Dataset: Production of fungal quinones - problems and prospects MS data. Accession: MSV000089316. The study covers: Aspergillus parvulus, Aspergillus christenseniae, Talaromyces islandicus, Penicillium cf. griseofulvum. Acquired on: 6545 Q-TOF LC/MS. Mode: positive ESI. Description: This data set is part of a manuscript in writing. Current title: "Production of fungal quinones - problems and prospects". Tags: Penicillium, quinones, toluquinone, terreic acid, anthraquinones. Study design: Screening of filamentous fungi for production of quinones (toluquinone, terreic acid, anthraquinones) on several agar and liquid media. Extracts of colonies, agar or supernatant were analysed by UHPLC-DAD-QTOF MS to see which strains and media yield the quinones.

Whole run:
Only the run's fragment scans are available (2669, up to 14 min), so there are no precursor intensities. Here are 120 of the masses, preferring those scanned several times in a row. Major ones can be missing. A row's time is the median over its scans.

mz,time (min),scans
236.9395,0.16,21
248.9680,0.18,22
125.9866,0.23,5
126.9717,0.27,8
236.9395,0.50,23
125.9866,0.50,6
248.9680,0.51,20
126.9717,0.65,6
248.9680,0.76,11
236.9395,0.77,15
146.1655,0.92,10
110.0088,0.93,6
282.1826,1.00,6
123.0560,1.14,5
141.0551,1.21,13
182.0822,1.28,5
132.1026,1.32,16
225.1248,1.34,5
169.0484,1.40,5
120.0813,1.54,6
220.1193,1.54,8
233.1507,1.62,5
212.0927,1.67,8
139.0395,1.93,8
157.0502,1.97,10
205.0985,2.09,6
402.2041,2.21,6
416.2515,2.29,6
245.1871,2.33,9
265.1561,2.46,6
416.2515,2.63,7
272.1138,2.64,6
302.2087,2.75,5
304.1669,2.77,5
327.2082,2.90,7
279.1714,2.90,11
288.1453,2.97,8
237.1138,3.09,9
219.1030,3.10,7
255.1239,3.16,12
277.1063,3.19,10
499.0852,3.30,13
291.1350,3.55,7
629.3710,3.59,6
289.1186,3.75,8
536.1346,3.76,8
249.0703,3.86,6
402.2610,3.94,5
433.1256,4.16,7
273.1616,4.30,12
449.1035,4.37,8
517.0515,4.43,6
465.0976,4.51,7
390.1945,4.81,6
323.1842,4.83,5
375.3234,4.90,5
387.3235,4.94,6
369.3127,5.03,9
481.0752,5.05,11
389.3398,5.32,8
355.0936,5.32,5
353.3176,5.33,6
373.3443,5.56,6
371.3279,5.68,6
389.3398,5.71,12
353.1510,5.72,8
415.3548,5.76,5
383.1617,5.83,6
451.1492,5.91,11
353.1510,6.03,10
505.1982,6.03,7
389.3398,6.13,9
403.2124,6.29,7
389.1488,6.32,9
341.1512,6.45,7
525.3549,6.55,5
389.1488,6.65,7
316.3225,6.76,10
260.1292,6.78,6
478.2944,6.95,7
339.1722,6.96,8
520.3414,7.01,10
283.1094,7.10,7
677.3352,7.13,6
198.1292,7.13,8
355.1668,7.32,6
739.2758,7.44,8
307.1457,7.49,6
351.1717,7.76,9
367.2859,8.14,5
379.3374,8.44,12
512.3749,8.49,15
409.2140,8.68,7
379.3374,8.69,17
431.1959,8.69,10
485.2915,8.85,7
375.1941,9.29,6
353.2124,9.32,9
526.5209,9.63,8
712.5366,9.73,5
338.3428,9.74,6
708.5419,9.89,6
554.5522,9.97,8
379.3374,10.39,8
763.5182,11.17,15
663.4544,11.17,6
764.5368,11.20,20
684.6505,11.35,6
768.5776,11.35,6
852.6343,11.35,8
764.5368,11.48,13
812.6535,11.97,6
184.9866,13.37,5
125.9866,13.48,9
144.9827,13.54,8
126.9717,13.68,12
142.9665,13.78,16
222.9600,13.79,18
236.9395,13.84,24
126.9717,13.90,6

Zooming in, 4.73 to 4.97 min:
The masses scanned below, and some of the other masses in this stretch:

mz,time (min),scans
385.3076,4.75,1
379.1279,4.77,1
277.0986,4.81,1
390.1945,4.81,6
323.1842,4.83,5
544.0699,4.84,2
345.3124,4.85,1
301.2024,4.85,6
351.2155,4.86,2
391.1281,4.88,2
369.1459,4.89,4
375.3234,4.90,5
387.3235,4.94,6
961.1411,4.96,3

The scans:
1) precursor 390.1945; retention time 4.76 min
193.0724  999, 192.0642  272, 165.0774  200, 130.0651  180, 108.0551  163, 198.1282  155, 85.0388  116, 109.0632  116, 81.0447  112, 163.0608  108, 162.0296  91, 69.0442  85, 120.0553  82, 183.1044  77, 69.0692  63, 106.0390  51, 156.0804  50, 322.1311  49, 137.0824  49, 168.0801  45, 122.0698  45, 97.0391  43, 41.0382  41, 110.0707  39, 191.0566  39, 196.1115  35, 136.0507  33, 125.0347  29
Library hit: Roquefortine C; C22H23N5O2; [M+H]+; C=CC(C)(C)C12CC3C(=O)NC(=Cc4cnc[nH]4)C(=O)N3C1Nc1ccccc12. Alternative with the same formula: C=CC(C)(C)C12Cc3c(O)nc(Cc4c[nH]cn4)c(=O)n3C1Nc1ccccc12. (Organoheterocyclic compounds > Indoles and derivatives).
Annotated peaks: 69.0442 C3H5N2+; 69.0692 C5H9+; 81.0447 C4H5N2+; 85.0388 C3H5N2O+; 97.0391 C4H5N2O+; 106.0390 C5H4N3+; 108.0551 C5H6N3+; 109.0632 C5H7N3+•; 110.0707 C5H8N3+; 120.0553 C6H6N3+; 122.0698 C6H8N3+; 125.0347 C5H5N2O2+; 130.0651 C9H8N+; 136.0507 C6H6N3O+; 137.0824 C6H9N4+; 156.0804 C11H10N+; 162.0296 C7H4N3O2+; 163.0608 C7H7N4O+; 165.0774 C7H9N4O+; 191.0566 C8H7N4O2+ (loss of C14H17N); 192.0642 C8H8N4O2+•; 193.0724 C8H9N4O2+ (loss of C14H15N); 196.1115 C14H14N+ (loss of C8H10N4O2); 198.1282 C14H16N+ (loss of C8H8N4O2); 322.1311 C17H16N5O2+ (loss of C5H8)

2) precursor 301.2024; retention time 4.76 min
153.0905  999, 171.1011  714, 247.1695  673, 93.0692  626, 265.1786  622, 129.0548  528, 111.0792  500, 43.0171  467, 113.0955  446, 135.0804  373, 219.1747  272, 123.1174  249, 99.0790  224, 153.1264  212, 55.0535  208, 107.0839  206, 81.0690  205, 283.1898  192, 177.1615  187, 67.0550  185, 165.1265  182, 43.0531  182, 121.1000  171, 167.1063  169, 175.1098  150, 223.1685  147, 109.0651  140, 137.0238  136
Likely formula C16H28O5 ([M+H]+, ion C16H29O5+). (p = 0.73).
Annotated peaks: 43.0171 C2H3O+; 43.0531 C3H7+; 55.0535 C4H7+; 67.0550 C5H7+; 81.0690 C6H9+; 93.0692 C7H9+; 109.0651 C7H9O+ (loss of C9H20O4); 111.0792 C7H11O+ (loss of C9H18O4); 113.0955 C7H13O+ (loss of C9H16O4); 121.1000 C9H13+ (loss of C7H16O5); 123.1174 C9H15+ (loss of C7H14O5); 129.0548 C6H9O3+ (loss of C10H20O2); 135.0804 C9H11O+; 137.0238 C7H5O3+; 153.0905 C9H13O2+ (loss of C7H16O3); 153.1264 C10H17O+ (loss of C6H12O4); 165.1265 C11H17O+ (loss of C5H12O4); 167.1063 C10H15O2+ (loss of C6H14O3); 171.1011 C9H15O3+ (loss of C7H14O2); 219.1747 C15H23O+; 223.1685 C14H23O2+ (loss of C2H6O3); 247.1695 C16H23O2+ (loss of 3 H2O); 265.1786 C16H25O3+ (loss of 2 H2O); 283.1898 C16H27O4+ (loss of H2O)

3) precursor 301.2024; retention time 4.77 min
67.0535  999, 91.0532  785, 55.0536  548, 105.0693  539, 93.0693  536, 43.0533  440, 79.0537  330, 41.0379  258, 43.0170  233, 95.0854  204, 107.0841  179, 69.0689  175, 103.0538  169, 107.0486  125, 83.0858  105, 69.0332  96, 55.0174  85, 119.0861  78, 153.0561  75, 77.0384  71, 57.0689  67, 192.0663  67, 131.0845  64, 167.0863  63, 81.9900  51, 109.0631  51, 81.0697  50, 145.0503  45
Likely formula C16H28O5 ([M+H]+, ion C16H29O5+). (p = 0.93).
Annotated peaks: 41.0379 C3H5+; 43.0170 C2H3O+; 43.0533 C3H7+; 55.0174 C3H3O+; 55.0536 C4H7+; 57.0689 C4H9+; 67.0535 C5H7+; 69.0332 C4H5O+; 69.0689 C5H9+; 77.0384 C6H5+; 79.0537 C6H7+; 81.0697 C6H9+; 83.0858 C6H11+; 91.0532 C7H7+; 93.0693 C7H9+; 95.0854 C7H11+; 103.0538 C8H7+; 105.0693 C8H9+; 107.0486 C7H7O+; 107.0841 C8H11+ (loss of C8H18O5); 119.0861 C9H11+; 131.0845 C10H11+; 145.0503 C6H9O4+ (loss of C10H20O)

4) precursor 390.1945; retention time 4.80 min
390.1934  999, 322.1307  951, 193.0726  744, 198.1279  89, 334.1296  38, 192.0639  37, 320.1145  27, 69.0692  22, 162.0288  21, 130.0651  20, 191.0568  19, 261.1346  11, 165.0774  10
Roquefortine C, C22H23N5O2, [M+H]+, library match (level 2). SMILES C=CC(C)(C)C12CC3C(=O)NC(=Cc4cnc[nH]4)C(=O)N3C1Nc1ccccc12. Belongs to Organoheterocyclic compounds > Indoles and derivatives.
Annotated peaks: 130.0651 C9H8N+; 162.0288 C7H4N3O2+; 165.0774 C7H9N4O+; 191.0568 C8H7N4O2+ (loss of C14H17N); 193.0726 C8H9N4O2+ (loss of C14H15N); 198.1279 C14H16N+ (loss of C8H8N4O2); 261.1346 C13H17N4O2+ (loss of C9H7N); 320.1145 C17H14N5O2+ from *C12CC3C(=O)NC(=Cc4cnc[nH]4)C(=O)N3C1Nc1ccccc12; 322.1307 C17H16N5O2+ from *C12CC3C(=O)NC(=Cc4cnc[nH]4)C(=O)N3C1Nc1ccccc12; 334.1296 C18H16N5O2+ (loss of C4H8); 390.1934 precursor

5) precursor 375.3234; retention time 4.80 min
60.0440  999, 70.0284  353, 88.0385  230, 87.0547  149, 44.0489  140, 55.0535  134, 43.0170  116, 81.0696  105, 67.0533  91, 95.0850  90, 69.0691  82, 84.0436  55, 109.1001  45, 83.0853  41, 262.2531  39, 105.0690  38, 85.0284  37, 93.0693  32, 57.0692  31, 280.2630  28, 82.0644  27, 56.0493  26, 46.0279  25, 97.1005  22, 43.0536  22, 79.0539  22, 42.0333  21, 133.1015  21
Likely formula C20H42N2O4 ([M+H]+, ion C20H43N2O4+). (p = 0.93).
Annotated peaks: 43.0170 C2H3O+; 44.0489 C2H6N+; 55.0535 C4H7+; 60.0440 C2H6NO+; 67.0533 C5H7+; 69.0691 C5H9+; 70.0284 C3H4NO+; 81.0696 C6H9+; 83.0853 C6H11+; 84.0436 C4H6NO+; 87.0547 C3H7N2O+; 88.0385 C3H6NO2+; 95.0850 C7H11+; 109.1001 C8H13+

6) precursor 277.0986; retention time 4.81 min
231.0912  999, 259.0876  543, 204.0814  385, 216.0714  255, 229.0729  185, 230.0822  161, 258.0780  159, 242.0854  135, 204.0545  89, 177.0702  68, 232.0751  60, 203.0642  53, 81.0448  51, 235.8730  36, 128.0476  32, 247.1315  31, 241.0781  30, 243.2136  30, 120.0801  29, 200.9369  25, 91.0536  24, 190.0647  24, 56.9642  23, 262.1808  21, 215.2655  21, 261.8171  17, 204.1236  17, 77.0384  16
Likely formula C17H12N2O2 ([M+H]+, ion C17H13N2O2+). (p = 0.89).
Annotated peaks: 81.0448 C4H5N2+ (loss of C13H8O2); 177.0702 C14H9+ (loss of C3H4N2O2); 204.0814 C15H10N+ (loss of C2H3NO2); 230.0822 C16H10N2+•; 231.0912 C16H11N2+ (loss of CH2O2); 232.0751 C16H10NO+ (loss of CH3NO); 258.0780 C17H10N2O+•; 259.0876 C17H11N2O+ (loss of H2O)

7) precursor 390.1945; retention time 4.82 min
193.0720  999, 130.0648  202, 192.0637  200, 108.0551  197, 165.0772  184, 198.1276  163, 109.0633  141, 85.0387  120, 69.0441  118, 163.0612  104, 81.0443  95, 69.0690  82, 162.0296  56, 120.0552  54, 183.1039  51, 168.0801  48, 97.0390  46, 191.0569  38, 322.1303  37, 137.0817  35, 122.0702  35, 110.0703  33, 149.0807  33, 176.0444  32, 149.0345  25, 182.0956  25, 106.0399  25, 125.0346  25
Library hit: Roquefortine C; C22H23N5O2; [M+H]+; C(=C1NC(=O)C2CC3(C(C)(C)C=C)c4ccccc4NC3N2C1=O)c1cnc[nH]1. Alternative with the same formula: C=CC(C)(C)C12Cc3c(O)nc(Cc4c[nH]cn4)c(=O)n3C1Nc1ccccc12. Class: Organoheterocyclic compounds > Indoles and derivatives.
Annotated peaks: 69.0441 C3H5N2+; 69.0690 C5H9+; 81.0443 C4H5N2+; 85.0387 C3H5N2O+; 97.0390 C4H5N2O+; 106.0399 C5H4N3+; 108.0551 C5H6N3+; 109.0633 C5H7N3+•; 110.0703 C5H8N3+; 120.0552 C6H6N3+; 122.0702 C6H8N3+; 125.0346 C5H5N2O2+; 130.0648 C9H8N+; 137.0817 C6H9N4+; 149.0345 C7H5N2O2+; 149.0807 C7H9N4+; 162.0296 C7H4N3O2+; 163.0612 C7H7N4O+; 165.0772 C7H9N4O+; 176.0444 C8H6N3O2+; 191.0569 C8H7N4O2+ (loss of C14H17N); 192.0637 C8H8N4O2+•; 193.0720 C8H9N4O2+ (loss of C14H15N); 198.1276 C14H16N+ (loss of C8H8N4O2); 322.1303 C17H16N5O2+ (loss of C5H8)

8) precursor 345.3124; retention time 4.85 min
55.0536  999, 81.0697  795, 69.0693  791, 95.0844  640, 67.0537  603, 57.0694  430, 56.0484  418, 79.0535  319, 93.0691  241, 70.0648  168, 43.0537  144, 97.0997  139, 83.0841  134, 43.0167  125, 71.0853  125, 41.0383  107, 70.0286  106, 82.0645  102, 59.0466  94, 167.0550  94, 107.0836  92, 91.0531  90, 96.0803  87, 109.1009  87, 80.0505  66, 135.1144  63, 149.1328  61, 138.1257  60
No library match. Tentative formulas, best first: C19H41N2O3+ 0.48. Fragments with one fitting formula: 109.1009 C8H13+, 96.0803 C6H10N+, 93.0691 C7H9+, 82.0645 C5H8N+, 81.0697 C6H9+, 79.0535 C6H7+, 71.0853 C5H11+, 70.0648 C4H8N+, 70.0286 C3H4NO+, 69.0693 C5H9+, 67.0537 C5H7+, 57.0694 C4H9+, 56.0484 C3H6N+, 55.0536 C4H7+, 43.0537 C3H7+, 43.0167 C2H3O+, 41.0383 C3H5+.

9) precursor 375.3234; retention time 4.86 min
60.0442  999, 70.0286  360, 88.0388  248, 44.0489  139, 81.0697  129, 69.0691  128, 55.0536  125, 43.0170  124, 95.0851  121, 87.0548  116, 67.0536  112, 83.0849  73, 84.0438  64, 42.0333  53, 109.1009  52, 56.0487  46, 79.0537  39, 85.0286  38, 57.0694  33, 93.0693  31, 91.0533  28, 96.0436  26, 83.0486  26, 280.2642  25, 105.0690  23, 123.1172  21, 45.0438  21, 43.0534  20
Likely formula C20H42N2O4 ([M+H]+, ion C20H43N2O4+). (p = 0.93).
Annotated peaks: 42.0333 C2H4N+; 43.0170 C2H3O+; 44.0489 C2H6N+; 55.0536 C4H7+; 56.0487 C3H6N+; 60.0442 C2H6NO+; 67.0536 C5H7+; 69.0691 C5H9+; 70.0286 C3H4NO+; 81.0697 C6H9+; 83.0849 C6H11+; 84.0438 C4H6NO+; 87.0548 C3H7N2O+; 88.0388 C3H6NO2+; 95.0851 C7H11+; 109.1009 C8H13+

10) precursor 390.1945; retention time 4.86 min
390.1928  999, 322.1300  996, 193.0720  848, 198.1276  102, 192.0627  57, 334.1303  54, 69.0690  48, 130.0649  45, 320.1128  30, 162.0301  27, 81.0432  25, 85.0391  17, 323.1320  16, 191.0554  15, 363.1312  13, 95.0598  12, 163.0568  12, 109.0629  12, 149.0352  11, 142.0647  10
C22H23N5O2, seen as [M+H]+. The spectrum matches Roquefortine C, C=CC(C)(C)C12CC3C(=O)NC(=Cc4cnc[nH]4)C(=O)N3C1Nc1ccccc12 (MSI level 2). No standard was run, so an isomer is possible.
Annotated peaks: 130.0649 C9H8N+; 162.0301 C7H4N3O2+; 191.0554 C8H7N4O2+ (loss of C14H17N); 193.0720 C8H9N4O2+ (loss of C14H15N); 198.1276 C14H16N+ (loss of C8H8N4O2); 320.1128 C17H14N5O2+ from *C12CC3C(=O)NC(=Cc4cnc[nH]4)C(=O)N3C1Nc1ccccc12; 322.1300 C17H16N5O2+ from *C12CC3C(=O)NC(=Cc4cnc[nH]4)C(=O)N3C1Nc1ccccc12; 334.1303 C18H16N5O2+ (loss of C4H8); 390.1928 precursor

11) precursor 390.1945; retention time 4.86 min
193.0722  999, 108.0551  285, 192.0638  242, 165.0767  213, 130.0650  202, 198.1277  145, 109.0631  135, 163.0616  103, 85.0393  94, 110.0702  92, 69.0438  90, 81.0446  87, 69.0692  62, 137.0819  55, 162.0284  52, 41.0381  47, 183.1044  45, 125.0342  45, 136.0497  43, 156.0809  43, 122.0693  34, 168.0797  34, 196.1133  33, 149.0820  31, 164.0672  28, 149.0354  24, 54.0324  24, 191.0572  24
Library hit: Roquefortine C; C22H23N5O2; [M+H]+; C=CC(C)(C)C12CC3C(=O)NC(=Cc4cnc[nH]4)C(=O)N3C1Nc1ccccc12. Compound class: Organoheterocyclic compounds / Indoles and derivatives.
Annotated peaks: 69.0438 C3H5N2+; 69.0692 C5H9+ from *C(C)(C)C=C; 81.0446 C4H5N2+; 85.0393 C3H5N2O+; 108.0551 C5H6N3+; 109.0631 C5H7N3+•; 110.0702 C5H8N3+; 125.0342 C5H5N2O2+; 130.0650 C9H8N+; 136.0497 C6H6N3O+; 137.0819 C6H9N4+; 149.0820 C7H9N4+; 156.0809 C11H10N+; 162.0284 C7H4N3O2+; 163.0616 C7H7N4O+; 165.0767 C7H9N4O+; 191.0572 C8H7N4O2+ (loss of C14H17N); 192.0638 C8H8N4O2+•; 193.0722 C8H9N4O2+ (loss of C14H15N); 198.1277 C14H16N+ (loss of C8H8N4O2)

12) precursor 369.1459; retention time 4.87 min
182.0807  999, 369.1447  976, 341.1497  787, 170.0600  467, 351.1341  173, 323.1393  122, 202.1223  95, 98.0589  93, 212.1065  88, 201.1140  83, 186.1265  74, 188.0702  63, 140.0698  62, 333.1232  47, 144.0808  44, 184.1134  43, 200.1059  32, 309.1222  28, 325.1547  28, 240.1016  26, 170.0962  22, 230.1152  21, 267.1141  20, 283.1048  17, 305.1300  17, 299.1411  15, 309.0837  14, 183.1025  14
Likely formula C20H20N2O5 ([M+H]+, ion C20H21N2O5+). (p = 0.97).
Annotated peaks: 98.0589 C5H8NO+; 140.0698 C7H10NO2+; 144.0808 C10H10N+; 170.0600 C11H8NO+ (loss of C9H13NO4); 182.0807 C9H12NO3+ (loss of C11H9NO2); 186.1265 C13H16N+ (loss of C7H5NO5); 188.0702 C11H10NO2+ (loss of C9H11NO3); 202.1223 C13H16NO+ (loss of C7H5NO4); 212.1065 C14H14NO+ (loss of C6H7NO4); 323.1393 C19H19N2O3+ (loss of CH2O2); 333.1232 C20H17N2O3+ (loss of 2 H2O); 341.1497 C19H21N2O4+ (loss of CO); 351.1341 C20H19N2O4+ (loss of H2O); 369.1447 precursor

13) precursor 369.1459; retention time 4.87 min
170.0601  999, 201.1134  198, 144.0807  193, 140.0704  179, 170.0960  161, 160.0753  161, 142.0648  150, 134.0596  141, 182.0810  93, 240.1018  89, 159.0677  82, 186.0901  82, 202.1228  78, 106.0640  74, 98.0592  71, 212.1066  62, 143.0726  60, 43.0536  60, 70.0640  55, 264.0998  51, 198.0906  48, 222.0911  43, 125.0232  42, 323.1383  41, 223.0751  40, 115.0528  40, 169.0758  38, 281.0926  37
Likely formula C20H20N2O5 ([M+H]+, ion C20H21N2O5+). (p = 0.96).
Annotated peaks: 43.0536 C3H7+; 70.0640 C4H8N+; 98.0592 C5H8NO+; 106.0640 C7H8N+; 125.0232 C6H5O3+; 134.0596 C8H8NO+; 140.0704 C7H10NO2+; 142.0648 C10H8N+; 144.0807 C10H10N+; 160.0753 C10H10NO+; 170.0601 C11H8NO+ (loss of C9H13NO4); 170.0960 C12H12N+ (loss of C8H9NO5); 182.0810 C9H12NO3+ (loss of C11H9NO2); 186.0901 C12H12NO+ (loss of C8H9NO4); 198.0906 C13H12NO+ (loss of C7H9NO4); 201.1134 C13H15NO+•; 202.1228 C13H16NO+ (loss of C7H5NO4); 212.1066 C14H14NO+ (loss of C6H7NO4); 222.0911 C15H12NO+ (loss of C5H9NO4); 223.0751 C15H11O2+ (loss of C5H10N2O3); 240.1018 C15H14NO2+ (loss of C5H7NO3); 264.0998 C17H14NO2+ (loss of C3H7NO3); 323.1383 C19H19N2O3+ (loss of CH2O2)

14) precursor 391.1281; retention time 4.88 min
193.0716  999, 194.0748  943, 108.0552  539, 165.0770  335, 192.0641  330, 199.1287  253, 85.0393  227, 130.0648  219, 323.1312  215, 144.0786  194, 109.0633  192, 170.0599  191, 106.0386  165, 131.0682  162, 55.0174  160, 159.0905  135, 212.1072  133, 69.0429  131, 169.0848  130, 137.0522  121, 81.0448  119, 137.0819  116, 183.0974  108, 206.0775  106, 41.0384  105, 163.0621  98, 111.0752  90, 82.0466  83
Elutes with scan 12, and together they fit one molecule, C20H20N2O5, as [M+H]+ there and [M+Na]+ here. The ion is then C20H20N2NaO5+.
Annotated peaks: 41.0384 C3H5+; 55.0174 C3H3O+; 81.0448 C4H5N2+; 85.0393 C3H5N2O+; 109.0633 C5H10NaO+; 130.0648 C9H8N+; 144.0786 C8H11NNa+; 159.0905 C10H11N2+; 165.0770 C9H11NO2+•; 169.0848 C9H13O3+; 170.0599 C11H8NO+; 192.0641 C10H10NO3+ (loss of C10H10NNaO2); 206.0775 C9H13NNaO3+ (loss of C11H7NO2); 212.1072 C14H14NO+ (loss of C6H6NNaO4)

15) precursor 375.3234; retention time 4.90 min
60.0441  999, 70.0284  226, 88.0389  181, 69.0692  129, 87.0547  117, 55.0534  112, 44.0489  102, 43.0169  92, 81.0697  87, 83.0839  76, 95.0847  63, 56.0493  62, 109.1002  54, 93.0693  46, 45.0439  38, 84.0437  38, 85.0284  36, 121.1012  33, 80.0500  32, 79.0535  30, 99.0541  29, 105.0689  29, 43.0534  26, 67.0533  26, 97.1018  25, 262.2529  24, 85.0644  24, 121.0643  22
Likely formula C20H42N2O4 ([M+H]+, ion C20H43N2O4+). (p = 0.93).
Annotated peaks: 43.0169 C2H3O+; 44.0489 C2H6N+; 55.0534 C4H7+; 56.0493 C3H6N+; 60.0441 C2H6NO+; 69.0692 C5H9+; 70.0284 C3H4NO+; 81.0697 C6H9+; 87.0547 C3H7N2O+; 88.0389 C3H6NO2+; 93.0693 C7H9+; 95.0847 C7H11+; 109.1002 C8H13+

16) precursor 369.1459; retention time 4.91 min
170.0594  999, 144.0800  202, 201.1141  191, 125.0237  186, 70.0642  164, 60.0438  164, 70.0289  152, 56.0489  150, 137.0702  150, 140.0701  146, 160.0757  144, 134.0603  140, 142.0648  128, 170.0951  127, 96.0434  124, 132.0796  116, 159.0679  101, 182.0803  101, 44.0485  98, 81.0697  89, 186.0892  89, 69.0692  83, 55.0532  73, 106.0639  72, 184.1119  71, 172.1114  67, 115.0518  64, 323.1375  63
Ion formula probably C20H21N2O5+. (p = 0.57).
Annotated peaks: 44.0485 C2H6N+; 55.0532 C4H7+; 56.0489 C3H6N+; 60.0438 C2H6NO+; 69.0692 C5H9+; 70.0289 C3H4NO+; 70.0642 C4H8N+; 81.0697 C6H9+; 96.0434 C5H6NO+; 106.0639 C7H8N+; 125.0237 C6H5O3+; 132.0796 C9H10N+; 134.0603 C8H8NO+; 137.0702 C7H9N2O+; 140.0701 C7H10NO2+; 142.0648 C10H8N+; 144.0800 C10H10N+; 159.0679 C10H9NO+•; 160.0757 C10H10NO+; 170.0594 C11H8NO+ (loss of C9H13NO4); 170.0951 C12H12N+ (loss of C8H9NO5); 172.1114 C12H14N+ (loss of C8H7NO5); 182.0803 C9H12NO3+ (loss of C11H9NO2); 184.1119 C13H14N+ (loss of C7H7NO5); 201.1141 C13H15NO+•; 323.1375 C19H19N2O3+ (loss of CH2O2)

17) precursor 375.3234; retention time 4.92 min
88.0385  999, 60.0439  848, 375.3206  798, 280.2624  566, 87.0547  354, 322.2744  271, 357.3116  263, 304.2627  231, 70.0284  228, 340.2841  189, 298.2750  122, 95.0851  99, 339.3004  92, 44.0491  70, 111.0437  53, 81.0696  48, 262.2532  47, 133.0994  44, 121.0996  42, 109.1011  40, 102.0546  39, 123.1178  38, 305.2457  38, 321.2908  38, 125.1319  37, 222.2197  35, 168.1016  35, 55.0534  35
Likely formula C20H42N2O4 ([M+H]+, ion C20H43N2O4+). (p = 0.95).
Annotated peaks: 44.0491 C2H6N+; 60.0439 C2H6NO+; 70.0284 C3H4NO+; 81.0696 C6H9+; 87.0547 C3H7N2O+; 88.0385 C3H6NO2+; 95.0851 C7H11+; 111.0437 C6H7O2+; 262.2532 C18H32N+; 280.2624 C18H34NO+; 298.2750 C18H36NO2+ (loss of C2H7NO2); 304.2627 C20H34NO+; 322.2744 C20H36NO2+ (loss of 2 H2O + NH3); 339.3004 C20H39N2O2+ (loss of 2 H2O); 340.2841 C20H38NO3+ (loss of H2O + NH3); 357.3116 C20H41N2O3+ (loss of H2O); 375.3206 precursor

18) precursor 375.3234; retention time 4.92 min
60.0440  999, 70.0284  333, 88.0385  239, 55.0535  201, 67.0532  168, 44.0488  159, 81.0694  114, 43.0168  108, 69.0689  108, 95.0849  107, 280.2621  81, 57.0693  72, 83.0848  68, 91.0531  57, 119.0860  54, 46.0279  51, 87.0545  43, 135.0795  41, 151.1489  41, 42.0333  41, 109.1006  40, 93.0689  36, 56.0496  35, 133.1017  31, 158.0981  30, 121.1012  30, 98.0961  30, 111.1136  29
Likely formula C20H42N2O4 ([M+H]+, ion C20H43N2O4+). (p = 0.92).
Annotated peaks: 42.0333 C2H4N+; 43.0168 C2H3O+; 44.0488 C2H6N+; 46.0279 CH4NO+; 55.0535 C4H7+; 57.0693 C4H9+; 60.0440 C2H6NO+; 67.0532 C5H7+; 69.0689 C5H9+; 70.0284 C3H4NO+; 81.0694 C6H9+; 83.0848 C6H11+; 87.0545 C3H7N2O+; 88.0385 C3H6NO2+; 91.0531 C7H7+; 95.0849 C7H11+; 119.0860 C9H11+; 135.0795 C9H11O+; 151.1489 C11H19+; 280.2621 C18H34NO+

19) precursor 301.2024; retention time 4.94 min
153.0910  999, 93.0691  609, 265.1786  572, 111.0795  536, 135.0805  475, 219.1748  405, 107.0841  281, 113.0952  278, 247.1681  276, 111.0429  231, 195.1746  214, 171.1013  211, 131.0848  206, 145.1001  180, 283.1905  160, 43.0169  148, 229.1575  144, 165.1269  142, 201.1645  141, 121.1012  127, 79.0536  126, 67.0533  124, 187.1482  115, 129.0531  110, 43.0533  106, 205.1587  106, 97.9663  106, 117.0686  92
Likely formula C16H28O5 ([M+H]+, ion C16H29O5+). (p = 0.73).
Annotated peaks: 43.0169 C2H3O+; 43.0533 C3H7+; 67.0533 C5H7+; 79.0536 C6H7+; 93.0691 C7H9+; 107.0841 C8H11+ (loss of C8H18O5); 111.0429 C6H7O2+ (loss of C10H22O3); 111.0795 C7H11O+ (loss of C9H18O4); 113.0952 C7H13O+ (loss of C9H16O4); 117.0686 C9H9+; 121.1012 C9H13+ (loss of C7H16O5); 131.0848 C10H11+; 135.0805 C9H11O+; 145.1001 C11H13+; 153.0910 C9H13O2+ (loss of C7H16O3); 165.1269 C11H17O+ (loss of C5H12O4); 171.1013 C9H15O3+ (loss of C7H14O2); 187.1482 C14H19+; 195.1746 C13H23O+ (loss of C3H6O4); 201.1645 C15H21+; 205.1587 C14H21O+; 219.1748 C15H23O+; 229.1575 C16H21O+; 247.1681 C16H23O2+ (loss of 3 H2O); 265.1786 C16H25O3+ (loss of 2 H2O); 283.1905 C16H27O4+ (loss of H2O)

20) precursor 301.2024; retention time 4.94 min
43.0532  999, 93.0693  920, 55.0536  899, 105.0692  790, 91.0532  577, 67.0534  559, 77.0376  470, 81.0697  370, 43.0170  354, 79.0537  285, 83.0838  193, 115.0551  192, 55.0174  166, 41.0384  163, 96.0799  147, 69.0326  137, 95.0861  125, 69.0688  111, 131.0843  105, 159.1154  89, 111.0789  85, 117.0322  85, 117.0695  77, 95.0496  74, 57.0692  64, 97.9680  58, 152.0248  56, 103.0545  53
Likely formula C16H28O5 ([M+H]+, ion C16H29O5+). (p = 0.93).
Annotated peaks: 41.0384 C3H5+; 43.0170 C2H3O+; 43.0532 C3H7+; 55.0174 C3H3O+; 55.0536 C4H7+; 57.0692 C4H9+; 67.0534 C5H7+; 69.0326 C4H5O+; 69.0688 C5H9+; 77.0376 C6H5+; 79.0537 C6H7+; 81.0697 C6H9+; 91.0532 C7H7+; 93.0693 C7H9+; 95.0496 C6H7O+; 95.0861 C7H11+; 103.0545 C8H7+; 105.0692 C8H9+; 115.0551 C9H7+; 117.0322 C8H5O+; 117.0695 C9H9+; 131.0843 C10H11+; 159.1154 C12H15+

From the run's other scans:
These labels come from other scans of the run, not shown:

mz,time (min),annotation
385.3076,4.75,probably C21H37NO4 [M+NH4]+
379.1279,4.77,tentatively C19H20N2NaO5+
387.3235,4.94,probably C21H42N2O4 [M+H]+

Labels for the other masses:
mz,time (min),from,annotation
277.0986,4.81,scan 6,probably C17H12N2O2 [M+H]+
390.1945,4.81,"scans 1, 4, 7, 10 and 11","putatively Roquefortine C or an isomer, C22H23N5O2 [M+H]+"
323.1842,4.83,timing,probably [M+Na]+ of the molecule that gives 301.2024 (C16H28O5)
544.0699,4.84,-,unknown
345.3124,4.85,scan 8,unknown
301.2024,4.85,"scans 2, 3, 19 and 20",probably C16H28O5 [M+H]+
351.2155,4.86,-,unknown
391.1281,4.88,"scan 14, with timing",probably [M+Na]+ of the molecule that gives 369.1459 (C20H20N2O5)
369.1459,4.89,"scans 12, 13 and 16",probably C20H20N2O5 [M+H]+
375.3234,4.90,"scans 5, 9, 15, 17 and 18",probably C20H42N2O4 [M+H]+
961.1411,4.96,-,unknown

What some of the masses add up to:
- At 4.85 min, 2 masses probably come from one molecule, C16H28O5: 301.2024 [M+H]+ and 323.1842 [M+Na]+.
- At 4.89 min, 2 masses probably come from one molecule, C20H20N2O5: 369.1459 [M+H]+ and 391.1281 [M+Na]+.